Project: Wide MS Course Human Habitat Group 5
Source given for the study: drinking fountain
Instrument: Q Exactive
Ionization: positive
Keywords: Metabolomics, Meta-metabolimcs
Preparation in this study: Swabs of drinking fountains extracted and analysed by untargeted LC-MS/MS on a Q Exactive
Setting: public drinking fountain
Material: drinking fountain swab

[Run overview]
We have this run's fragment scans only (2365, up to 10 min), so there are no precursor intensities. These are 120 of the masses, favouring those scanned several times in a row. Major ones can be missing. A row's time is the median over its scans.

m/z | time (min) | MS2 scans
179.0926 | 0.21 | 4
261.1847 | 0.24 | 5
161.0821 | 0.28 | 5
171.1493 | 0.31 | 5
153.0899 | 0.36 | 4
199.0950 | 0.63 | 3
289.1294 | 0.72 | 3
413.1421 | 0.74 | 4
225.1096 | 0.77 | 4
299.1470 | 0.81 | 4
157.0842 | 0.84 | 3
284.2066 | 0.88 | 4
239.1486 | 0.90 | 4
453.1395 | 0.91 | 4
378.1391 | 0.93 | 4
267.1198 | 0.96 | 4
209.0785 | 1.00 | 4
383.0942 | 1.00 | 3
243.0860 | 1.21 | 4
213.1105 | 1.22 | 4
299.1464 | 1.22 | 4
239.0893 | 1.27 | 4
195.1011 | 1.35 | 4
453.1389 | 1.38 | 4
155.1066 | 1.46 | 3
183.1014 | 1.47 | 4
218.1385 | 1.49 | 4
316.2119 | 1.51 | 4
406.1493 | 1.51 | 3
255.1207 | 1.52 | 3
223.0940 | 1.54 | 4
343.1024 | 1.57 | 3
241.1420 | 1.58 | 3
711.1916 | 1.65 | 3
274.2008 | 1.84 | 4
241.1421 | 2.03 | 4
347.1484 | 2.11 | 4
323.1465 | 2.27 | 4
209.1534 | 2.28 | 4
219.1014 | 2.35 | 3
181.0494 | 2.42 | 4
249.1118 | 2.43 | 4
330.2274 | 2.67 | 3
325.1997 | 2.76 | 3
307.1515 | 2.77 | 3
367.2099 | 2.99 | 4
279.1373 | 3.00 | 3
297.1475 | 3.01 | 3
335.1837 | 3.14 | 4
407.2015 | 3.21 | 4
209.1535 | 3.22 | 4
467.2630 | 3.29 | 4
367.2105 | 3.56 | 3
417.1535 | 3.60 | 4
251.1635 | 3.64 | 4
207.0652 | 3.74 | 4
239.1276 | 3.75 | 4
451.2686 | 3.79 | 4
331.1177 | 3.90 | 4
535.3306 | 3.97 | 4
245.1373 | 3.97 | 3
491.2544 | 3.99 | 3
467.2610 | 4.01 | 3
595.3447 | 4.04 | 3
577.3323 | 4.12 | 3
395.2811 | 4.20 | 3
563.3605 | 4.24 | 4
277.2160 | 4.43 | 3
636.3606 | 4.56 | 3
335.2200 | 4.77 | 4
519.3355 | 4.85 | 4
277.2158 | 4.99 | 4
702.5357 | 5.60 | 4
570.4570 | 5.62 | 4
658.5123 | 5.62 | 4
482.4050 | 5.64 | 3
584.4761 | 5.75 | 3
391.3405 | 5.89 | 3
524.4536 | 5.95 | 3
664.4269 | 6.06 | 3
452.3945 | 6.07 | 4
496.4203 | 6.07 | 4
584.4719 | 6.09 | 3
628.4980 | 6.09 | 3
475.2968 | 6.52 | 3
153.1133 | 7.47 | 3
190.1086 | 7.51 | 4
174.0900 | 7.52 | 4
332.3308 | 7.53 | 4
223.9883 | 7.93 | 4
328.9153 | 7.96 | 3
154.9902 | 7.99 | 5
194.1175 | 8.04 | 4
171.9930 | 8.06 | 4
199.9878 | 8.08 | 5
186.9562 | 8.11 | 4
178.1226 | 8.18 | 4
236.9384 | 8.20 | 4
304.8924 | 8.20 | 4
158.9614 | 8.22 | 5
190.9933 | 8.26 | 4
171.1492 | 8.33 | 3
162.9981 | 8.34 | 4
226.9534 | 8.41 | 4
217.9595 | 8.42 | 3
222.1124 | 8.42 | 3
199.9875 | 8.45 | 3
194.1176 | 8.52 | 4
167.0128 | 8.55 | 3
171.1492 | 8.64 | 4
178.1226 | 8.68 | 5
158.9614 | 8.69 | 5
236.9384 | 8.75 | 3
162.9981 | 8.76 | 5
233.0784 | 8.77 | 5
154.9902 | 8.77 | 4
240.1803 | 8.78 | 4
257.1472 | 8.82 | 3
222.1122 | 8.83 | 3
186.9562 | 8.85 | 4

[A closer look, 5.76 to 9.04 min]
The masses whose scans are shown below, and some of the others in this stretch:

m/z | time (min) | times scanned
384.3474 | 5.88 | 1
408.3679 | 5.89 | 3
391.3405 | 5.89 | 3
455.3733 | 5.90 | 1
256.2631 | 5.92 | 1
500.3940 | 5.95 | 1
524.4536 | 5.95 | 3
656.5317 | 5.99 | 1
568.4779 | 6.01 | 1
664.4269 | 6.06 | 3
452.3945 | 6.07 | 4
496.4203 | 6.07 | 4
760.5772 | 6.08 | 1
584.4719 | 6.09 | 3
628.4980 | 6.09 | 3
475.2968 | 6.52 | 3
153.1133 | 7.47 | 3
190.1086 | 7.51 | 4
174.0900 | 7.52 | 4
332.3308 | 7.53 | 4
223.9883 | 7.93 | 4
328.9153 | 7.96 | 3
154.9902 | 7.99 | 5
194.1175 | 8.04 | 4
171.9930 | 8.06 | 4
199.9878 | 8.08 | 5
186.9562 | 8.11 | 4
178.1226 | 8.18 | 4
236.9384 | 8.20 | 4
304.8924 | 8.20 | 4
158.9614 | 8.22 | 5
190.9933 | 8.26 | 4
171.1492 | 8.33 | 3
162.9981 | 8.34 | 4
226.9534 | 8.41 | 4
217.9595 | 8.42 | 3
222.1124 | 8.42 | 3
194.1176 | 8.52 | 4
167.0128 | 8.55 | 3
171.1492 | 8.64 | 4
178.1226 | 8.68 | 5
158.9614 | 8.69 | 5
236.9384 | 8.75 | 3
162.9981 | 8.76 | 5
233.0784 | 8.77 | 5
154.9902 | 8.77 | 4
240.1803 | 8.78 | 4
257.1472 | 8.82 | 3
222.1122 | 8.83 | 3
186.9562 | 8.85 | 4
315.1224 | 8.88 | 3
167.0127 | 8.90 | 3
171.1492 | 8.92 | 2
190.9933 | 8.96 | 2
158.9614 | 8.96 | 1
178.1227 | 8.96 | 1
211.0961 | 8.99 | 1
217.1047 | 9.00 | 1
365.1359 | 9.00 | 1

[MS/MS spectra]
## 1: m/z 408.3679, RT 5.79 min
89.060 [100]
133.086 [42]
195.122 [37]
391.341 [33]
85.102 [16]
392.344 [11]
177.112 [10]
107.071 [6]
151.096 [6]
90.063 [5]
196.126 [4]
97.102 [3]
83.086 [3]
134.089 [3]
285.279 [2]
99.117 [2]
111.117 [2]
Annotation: Tentatively 2-[2-[2-(2-tetradecoxyethoxy)ethoxy]ethoxy]ethanol, CCCCCCCCCCCCCCOCCOCCOCCOCCO or a related isomer (C22H46O5, [M+NH4]+). (p = 0.69). Class: Organooxygen compounds.
Peaks: 391.341 = C22H47O5+ (loss of NH3); 195.122 = C8H19O5+; 151.096 = C6H15O4+; 107.071 = C4H11O3+; 85.102 = C6H13+

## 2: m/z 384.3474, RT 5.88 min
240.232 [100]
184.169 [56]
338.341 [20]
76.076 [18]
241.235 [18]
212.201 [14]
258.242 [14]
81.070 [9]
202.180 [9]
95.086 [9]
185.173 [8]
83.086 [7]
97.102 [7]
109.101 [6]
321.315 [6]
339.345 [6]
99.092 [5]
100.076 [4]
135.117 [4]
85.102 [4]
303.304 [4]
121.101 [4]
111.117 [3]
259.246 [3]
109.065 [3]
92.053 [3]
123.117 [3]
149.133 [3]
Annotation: C23H46NO3+; most likely C23H45NO3 as [M+H]+. No structure assigned. (p = 0.78). Class: Fatty Acyls.
Peaks: 338.341 = C22H44NO+ (loss of CH2O2); 321.315 = C22H41O+ (loss of CH5NO2); 258.242 = C15H32NO2+; 240.232 = C15H30NO+; 212.201 = C13H26NO+; 202.180 = C11H24NO2+; 184.169 = C11H22NO+; 135.117 = C10H15+; 109.101 = C8H13+; 100.076 = C5H10NO+; 97.102 = C7H13+; 95.086 = C7H11+; 85.102 = C6H13+; 83.086 = C6H11+; 81.070 = C6H9+; 76.076 = C3H10NO+

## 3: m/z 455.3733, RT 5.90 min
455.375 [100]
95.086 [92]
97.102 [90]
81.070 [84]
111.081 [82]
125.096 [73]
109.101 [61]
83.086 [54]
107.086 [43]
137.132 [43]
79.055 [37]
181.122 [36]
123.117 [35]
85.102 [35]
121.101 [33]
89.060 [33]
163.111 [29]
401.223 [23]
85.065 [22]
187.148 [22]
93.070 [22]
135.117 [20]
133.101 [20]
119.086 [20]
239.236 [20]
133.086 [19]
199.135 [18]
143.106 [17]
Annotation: Ion formula probably C27H51O5+. Another ion of the same compound would help confirm this. (p = 0.81).
Peaks: 455.375 = precursor; 239.236 = C16H31O+; 187.148 = C14H19+; 181.122 = C11H17O2+; 163.111 = C11H15O+; 143.106 = C8H15O2+; 137.132 = C10H17+; 135.117 = C10H15+; 133.101 = C10H13+; 123.117 = C9H15+; 121.101 = C9H13+; 119.086 = C9H11+; 111.081 = C7H11O+; 109.101 = C8H13+; 107.086 = C8H11+; 97.102 = C7H13+; 95.086 = C7H11+; 93.070 = C7H9+; 85.102 = C6H13+; 85.065 = C5H9O+; 83.086 = C6H11+; 81.070 = C6H9+; 79.055 = C6H7+

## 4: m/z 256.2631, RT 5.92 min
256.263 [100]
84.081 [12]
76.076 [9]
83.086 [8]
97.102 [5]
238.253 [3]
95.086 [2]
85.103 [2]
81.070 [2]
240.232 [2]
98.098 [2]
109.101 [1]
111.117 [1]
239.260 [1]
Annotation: C16H34NO+; most likely C16H33NO as [M+H]+. No structure assigned. (p = 0.81).
Peaks: 256.263 = precursor; 240.232 = C15H30NO+ (loss of CH4); 238.253 = C16H32N+ (loss of H2O); 111.117 = C8H15+; 109.101 = C8H13+; 97.102 = C7H13+; 95.086 = C7H11+; 84.081 = C5H10N+; 83.086 = C6H11+; 81.070 = C6H9+; 76.076 = C3H10NO+

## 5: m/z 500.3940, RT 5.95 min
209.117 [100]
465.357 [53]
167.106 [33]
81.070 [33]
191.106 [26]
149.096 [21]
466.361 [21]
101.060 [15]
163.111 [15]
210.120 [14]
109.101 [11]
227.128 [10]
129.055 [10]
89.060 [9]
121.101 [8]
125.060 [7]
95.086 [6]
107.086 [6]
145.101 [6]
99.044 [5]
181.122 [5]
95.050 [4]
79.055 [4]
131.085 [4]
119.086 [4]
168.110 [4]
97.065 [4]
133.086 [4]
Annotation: Composition C28H54NO6+; not identified further. (p = 1.00).
Peaks: 465.357 = C28H49O5+ (loss of H2O + NH3); 227.128 = C12H19O4+; 209.117 = C12H17O3+; 191.106 = C12H15O2+; 181.122 = C11H17O2+; 167.106 = C10H15O2+; 163.111 = C11H15O+; 149.096 = C10H13O+; 145.101 = C11H13+; 131.085 = C10H11+; 129.055 = C6H9O3+; 125.060 = C7H9O2+; 121.101 = C9H13+; 119.086 = C9H11+; 109.101 = C8H13+; 107.086 = C8H11+; 101.060 = C5H9O2+; 99.044 = C5H7O2+; 97.065 = C6H9O+; 95.086 = C7H11+; 95.050 = C6H7O+; 81.070 = C6H9+; 79.055 = C6H7+

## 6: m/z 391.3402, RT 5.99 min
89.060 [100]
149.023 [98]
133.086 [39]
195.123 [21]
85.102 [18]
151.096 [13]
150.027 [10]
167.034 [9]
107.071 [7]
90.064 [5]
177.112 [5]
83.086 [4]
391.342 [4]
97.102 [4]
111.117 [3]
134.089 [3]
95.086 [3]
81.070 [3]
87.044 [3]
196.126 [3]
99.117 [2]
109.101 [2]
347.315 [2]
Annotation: Appears at about the same time as scan 1, and the two masses fit one molecule, C22H46O5, as [M+NH4]+ there and [M+H]+ here. The ion is then C22H47O5+.
Peaks: 391.342 = precursor; 195.123 = C8H19O5+; 151.096 = C6H15O4+; 107.071 = C4H11O3+; 85.102 = C6H13+

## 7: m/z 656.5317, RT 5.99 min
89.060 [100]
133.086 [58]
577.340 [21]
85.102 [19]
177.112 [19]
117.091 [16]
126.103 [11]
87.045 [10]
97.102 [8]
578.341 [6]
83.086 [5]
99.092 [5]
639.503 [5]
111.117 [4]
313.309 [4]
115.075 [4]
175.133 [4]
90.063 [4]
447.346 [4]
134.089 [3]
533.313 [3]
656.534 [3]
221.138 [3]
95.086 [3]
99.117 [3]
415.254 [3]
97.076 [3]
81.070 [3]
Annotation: Level 3: related to the [M+NH4]+ ion of Polidocanol, CCCCCCCCCCCCOCCOCCOCCOCCOCCOCCOCCOCCOCCO, with +C4H8 (+56.0626 Da). Ion C34H74NO10+, neutral C34H70O10. The formula is firmer than the structure.
Peaks: 656.534 = precursor; 639.503 = C34H71O10+ (loss of NH3); 415.254 = C18H39O10+; 313.309 = C20H41O2+; 117.091 = C6H13O2+; 111.117 = C8H15+; 99.117 = C7H15+; 97.102 = C7H13+; 87.045 = C4H7O2+; 85.102 = C6H13+; 83.086 = C6H11+

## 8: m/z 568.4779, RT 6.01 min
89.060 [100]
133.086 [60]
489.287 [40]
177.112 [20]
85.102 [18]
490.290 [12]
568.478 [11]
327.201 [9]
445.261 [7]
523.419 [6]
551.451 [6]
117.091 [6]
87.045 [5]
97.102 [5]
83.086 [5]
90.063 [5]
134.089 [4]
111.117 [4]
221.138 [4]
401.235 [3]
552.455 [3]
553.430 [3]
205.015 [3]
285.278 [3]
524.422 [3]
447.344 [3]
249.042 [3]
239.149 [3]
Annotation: C30H66NO8+; most likely C30H62O8 as [M+NH4]+. No structure assigned. (p = 0.97).
Peaks: 568.478 = precursor; 551.451 = C30H63O8+ (loss of NH3); 523.419 = C28H59O8+ (loss of C2H7N); 327.201 = C14H31O8+; 117.091 = C6H13O2+; 97.102 = C7H13+; 87.045 = C4H7O2+; 85.102 = C6H13+; 83.086 = C6H11+
Ranked candidates for C30H62O8 [M+NH4]+: CCCCCCCCCCCCCCCCOCCOCCOCCOCCOCCOCCOCCO 48%; other 52%

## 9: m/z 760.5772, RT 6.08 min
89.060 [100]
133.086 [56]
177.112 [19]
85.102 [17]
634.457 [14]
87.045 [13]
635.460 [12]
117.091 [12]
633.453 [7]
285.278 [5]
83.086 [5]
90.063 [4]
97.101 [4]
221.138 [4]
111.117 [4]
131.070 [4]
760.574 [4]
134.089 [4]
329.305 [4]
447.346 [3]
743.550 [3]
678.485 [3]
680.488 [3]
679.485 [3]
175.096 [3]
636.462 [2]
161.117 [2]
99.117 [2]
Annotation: C38H82NO13+; most likely C38H78O13 as [M+NH4]+. No structure assigned. (p = 0.96). Class: Organooxygen compounds.
Peaks: 760.574 = precursor; 285.278 = C18H37O2+; 221.138 = C10H21O5+; 177.112 = C8H17O4+; 133.086 = C6H13O3+; 117.091 = C6H13O2+; 97.101 = C7H13+; 89.060 = C4H9O2+; 87.045 = C4H7O2+; 85.102 = C6H13+; 83.086 = C6H11+

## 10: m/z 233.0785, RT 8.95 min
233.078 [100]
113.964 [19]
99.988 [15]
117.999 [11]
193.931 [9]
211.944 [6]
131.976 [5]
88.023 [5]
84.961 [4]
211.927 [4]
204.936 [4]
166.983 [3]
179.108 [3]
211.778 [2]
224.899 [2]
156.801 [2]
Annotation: Reads as inorganic or metal-containing ion. This scan alone may not settle the call. (p = 0.78)

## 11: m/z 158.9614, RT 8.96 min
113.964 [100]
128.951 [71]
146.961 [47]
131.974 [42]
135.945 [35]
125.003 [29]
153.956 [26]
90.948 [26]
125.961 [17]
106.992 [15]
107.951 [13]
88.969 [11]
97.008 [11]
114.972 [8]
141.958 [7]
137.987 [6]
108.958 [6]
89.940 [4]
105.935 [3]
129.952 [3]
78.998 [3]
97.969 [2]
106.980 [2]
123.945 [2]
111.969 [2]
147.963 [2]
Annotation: Reads as salt cluster ion. (p = 0.80)

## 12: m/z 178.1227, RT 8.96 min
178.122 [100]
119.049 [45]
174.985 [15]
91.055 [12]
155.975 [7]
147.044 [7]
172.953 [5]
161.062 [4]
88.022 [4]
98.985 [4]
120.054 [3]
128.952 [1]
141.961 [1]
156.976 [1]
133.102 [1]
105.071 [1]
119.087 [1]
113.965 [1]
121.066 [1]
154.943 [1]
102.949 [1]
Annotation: Ion formula probably C11H16NO+. (p = 0.87).
Peaks: 178.122 = precursor; 119.049 = C8H7O+ (loss of C3H9N); 91.055 = C7H7+ (loss of C4H9NO)

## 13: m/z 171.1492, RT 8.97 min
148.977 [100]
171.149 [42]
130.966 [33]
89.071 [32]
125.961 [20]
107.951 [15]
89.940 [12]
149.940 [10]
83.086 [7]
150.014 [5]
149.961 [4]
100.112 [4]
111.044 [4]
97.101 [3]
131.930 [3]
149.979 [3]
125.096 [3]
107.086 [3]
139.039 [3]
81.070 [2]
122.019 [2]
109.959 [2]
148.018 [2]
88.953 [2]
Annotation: Ion formula probably C9H19N2O+. The call may need more than this one scan. Much of the strong signal is not assigned to this ion.

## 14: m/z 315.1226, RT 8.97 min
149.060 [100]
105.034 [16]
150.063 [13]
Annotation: [M+H]+ of C18H18O5; best candidate, uncertain: Diethylene glycol dibenzoate, O=C(OCCOCCOC(=O)c1ccccc1)c1ccccc1. (p = 0.57).
Peaks: 149.060 = C9H9O2+; 105.034 = C7H5O+
Ranked candidates for C18H18O5 [M+H]+: Diethylene glycol dibenzoate, O=C(OCCOCCOC(=O)c1ccccc1)c1ccccc1 57%; other 43%

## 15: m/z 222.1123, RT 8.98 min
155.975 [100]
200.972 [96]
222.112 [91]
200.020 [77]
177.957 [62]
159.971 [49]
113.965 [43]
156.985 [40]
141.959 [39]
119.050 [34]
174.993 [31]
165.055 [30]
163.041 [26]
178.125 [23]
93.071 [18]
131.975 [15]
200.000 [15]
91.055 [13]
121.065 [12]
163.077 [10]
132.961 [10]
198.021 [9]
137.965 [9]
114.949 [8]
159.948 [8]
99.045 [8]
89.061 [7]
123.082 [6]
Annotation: Ion formula probably C12H16NO3+. The call may need more than this one scan. Much of the strong signal is not assigned to this ion.

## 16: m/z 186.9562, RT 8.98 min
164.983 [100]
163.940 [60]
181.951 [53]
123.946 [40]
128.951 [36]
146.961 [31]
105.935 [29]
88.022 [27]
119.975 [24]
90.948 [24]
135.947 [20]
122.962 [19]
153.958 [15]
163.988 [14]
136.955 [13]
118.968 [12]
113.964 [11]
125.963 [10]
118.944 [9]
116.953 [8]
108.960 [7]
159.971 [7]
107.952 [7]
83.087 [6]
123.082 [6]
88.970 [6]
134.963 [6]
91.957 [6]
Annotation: Reads as inorganic or metal-containing ion. (p = 0.80)

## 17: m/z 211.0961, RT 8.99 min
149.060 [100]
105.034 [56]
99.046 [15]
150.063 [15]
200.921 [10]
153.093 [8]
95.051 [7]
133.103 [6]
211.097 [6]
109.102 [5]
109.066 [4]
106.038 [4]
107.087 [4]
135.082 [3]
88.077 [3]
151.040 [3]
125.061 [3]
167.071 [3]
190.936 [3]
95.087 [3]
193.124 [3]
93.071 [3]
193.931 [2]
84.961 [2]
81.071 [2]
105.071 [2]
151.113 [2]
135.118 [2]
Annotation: [M+H]+ of C11H14O4; best candidate, uncertain: 2-(2-Hydroxyethoxy)ethyl benzoate, O=C(OCCOCCO)c1ccccc1. (p = 0.64). Class: Benzene and substituted derivatives.
Peaks: 211.097 = precursor; 149.060 = C9H9O2+ (loss of C2H6O2); 109.102 = C8H13+; 105.034 = C7H5O+
Ranked candidates for C11H14O4 [M+H]+: 2-(2-Hydroxyethoxy)ethyl benzoate, O=C(OCCOCCO)c1ccccc1 64%; other 36%

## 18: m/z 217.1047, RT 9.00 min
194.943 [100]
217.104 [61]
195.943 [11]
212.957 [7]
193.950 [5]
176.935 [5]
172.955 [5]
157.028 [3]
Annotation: Reads as inorganic or metal-containing ion. (p = 0.80)

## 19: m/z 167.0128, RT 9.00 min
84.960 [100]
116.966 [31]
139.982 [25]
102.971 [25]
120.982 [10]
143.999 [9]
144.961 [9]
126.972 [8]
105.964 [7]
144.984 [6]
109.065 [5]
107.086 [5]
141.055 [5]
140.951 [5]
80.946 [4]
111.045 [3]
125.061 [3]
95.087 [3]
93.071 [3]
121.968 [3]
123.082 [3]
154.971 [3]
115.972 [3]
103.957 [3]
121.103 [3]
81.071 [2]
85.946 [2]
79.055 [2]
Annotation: Reads as inorganic or metal-containing ion. (p = 0.80)

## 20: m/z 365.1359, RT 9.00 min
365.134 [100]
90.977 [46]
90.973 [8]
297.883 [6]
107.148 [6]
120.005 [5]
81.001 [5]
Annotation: Ion formula probably C20H22NaO5+. This scan alone may not settle the call.

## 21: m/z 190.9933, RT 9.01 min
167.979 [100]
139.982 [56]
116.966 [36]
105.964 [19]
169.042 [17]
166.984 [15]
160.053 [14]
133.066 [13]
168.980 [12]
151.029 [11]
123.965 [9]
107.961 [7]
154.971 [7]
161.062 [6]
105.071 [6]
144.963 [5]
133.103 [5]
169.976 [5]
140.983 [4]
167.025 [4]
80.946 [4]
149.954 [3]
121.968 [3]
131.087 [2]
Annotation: Reads as inorganic or metal-containing ion. (p = 0.80)

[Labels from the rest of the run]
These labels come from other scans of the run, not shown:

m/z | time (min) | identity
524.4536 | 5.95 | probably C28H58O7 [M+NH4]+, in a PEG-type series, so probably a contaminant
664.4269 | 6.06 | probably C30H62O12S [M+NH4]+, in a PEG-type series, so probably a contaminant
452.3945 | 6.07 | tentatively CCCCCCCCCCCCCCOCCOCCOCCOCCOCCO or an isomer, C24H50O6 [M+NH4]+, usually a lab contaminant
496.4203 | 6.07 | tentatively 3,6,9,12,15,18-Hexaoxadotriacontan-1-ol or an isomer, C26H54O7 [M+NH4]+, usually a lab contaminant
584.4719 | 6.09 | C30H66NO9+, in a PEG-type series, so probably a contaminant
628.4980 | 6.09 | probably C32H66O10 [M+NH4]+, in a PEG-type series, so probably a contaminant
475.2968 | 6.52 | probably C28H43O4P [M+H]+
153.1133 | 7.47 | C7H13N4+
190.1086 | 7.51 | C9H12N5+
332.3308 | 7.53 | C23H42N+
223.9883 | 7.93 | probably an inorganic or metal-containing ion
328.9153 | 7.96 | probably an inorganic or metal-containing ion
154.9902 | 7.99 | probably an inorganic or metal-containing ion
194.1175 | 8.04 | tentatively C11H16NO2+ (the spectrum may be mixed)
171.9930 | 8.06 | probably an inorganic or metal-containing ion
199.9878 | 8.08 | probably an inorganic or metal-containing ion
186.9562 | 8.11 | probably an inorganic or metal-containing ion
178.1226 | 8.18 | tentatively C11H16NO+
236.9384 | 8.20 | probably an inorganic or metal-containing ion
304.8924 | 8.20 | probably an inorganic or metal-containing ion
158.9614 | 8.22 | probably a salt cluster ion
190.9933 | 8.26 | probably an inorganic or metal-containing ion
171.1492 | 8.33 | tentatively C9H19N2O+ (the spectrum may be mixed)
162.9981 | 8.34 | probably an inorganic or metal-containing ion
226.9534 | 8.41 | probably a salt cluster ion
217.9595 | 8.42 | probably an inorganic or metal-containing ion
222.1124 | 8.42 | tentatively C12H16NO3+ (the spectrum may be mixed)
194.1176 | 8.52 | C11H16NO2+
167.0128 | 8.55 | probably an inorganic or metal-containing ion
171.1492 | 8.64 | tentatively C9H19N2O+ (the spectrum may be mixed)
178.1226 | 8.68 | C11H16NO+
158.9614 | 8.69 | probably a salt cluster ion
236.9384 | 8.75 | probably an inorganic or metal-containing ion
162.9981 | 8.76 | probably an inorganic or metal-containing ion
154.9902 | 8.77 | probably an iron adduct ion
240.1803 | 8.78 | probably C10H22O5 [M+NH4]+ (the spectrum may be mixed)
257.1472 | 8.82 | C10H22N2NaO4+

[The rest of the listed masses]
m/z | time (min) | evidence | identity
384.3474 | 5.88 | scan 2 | probably C23H45NO3 [M+H]+
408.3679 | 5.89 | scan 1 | tentatively 2-[2-[2-(2-tetradecoxyethoxy)ethoxy]ethoxy]ethanol or an isomer, C22H46O5 [M+NH4]+, usually a lab contaminant
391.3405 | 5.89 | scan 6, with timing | probably [M+H]+ of the molecule that gives 408.3679 (C22H46O5), usually a lab contaminant
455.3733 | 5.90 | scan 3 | tentatively C27H51O5+
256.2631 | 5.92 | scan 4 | probably C16H33NO [M+H]+
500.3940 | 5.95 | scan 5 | C28H54NO6+
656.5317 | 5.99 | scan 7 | probably C34H70O10 [M+NH4]+, in a PEG-type series, so probably a contaminant
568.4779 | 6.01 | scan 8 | probably C30H62O8 [M+NH4]+, in a PEG-type series, so probably a contaminant
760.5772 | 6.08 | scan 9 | probably C38H78O13 [M+NH4]+, in a PEG-type series, so probably a contaminant
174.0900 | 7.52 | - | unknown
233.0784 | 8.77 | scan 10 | probably an inorganic or metal-containing ion
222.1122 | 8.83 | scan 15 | tentatively C12H16NO3+ (the spectrum may be mixed)
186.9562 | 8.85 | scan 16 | probably an inorganic or metal-containing ion
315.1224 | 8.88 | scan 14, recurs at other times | tentatively Diethylene glycol dibenzoate, C18H18O5 [M+H]+, usually a lab contaminant (perhaps background, or a peak's tail)
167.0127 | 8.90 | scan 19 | probably an inorganic or metal-containing ion
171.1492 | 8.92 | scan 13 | tentatively C9H19N2O+ (the spectrum may be mixed)
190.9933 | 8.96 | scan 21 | probably an inorganic or metal-containing ion
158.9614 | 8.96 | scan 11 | probably a salt cluster ion
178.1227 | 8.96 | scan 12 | tentatively C11H16NO+
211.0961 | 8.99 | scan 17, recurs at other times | tentatively 2-(2-Hydroxyethoxy)ethyl benzoate, C11H14O4 [M+H]+, usually a lab contaminant (perhaps background, or a peak's tail)
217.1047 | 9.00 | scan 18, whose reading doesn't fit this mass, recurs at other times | unknown (perhaps background, or a peak's tail)
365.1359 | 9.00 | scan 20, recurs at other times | tentatively C20H22NaO5+ (perhaps background, or a peak's tail)

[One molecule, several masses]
- At 5.89 min, 2 masses probably come from one molecule, tentatively 2-[2-[2-(2-tetradecoxyethoxy)ethoxy]ethoxy]ethanol or an isomer (C22H46O5), usually a lab contaminant: 408.3679 [M+NH4]+ and 391.3405 [M+H]+.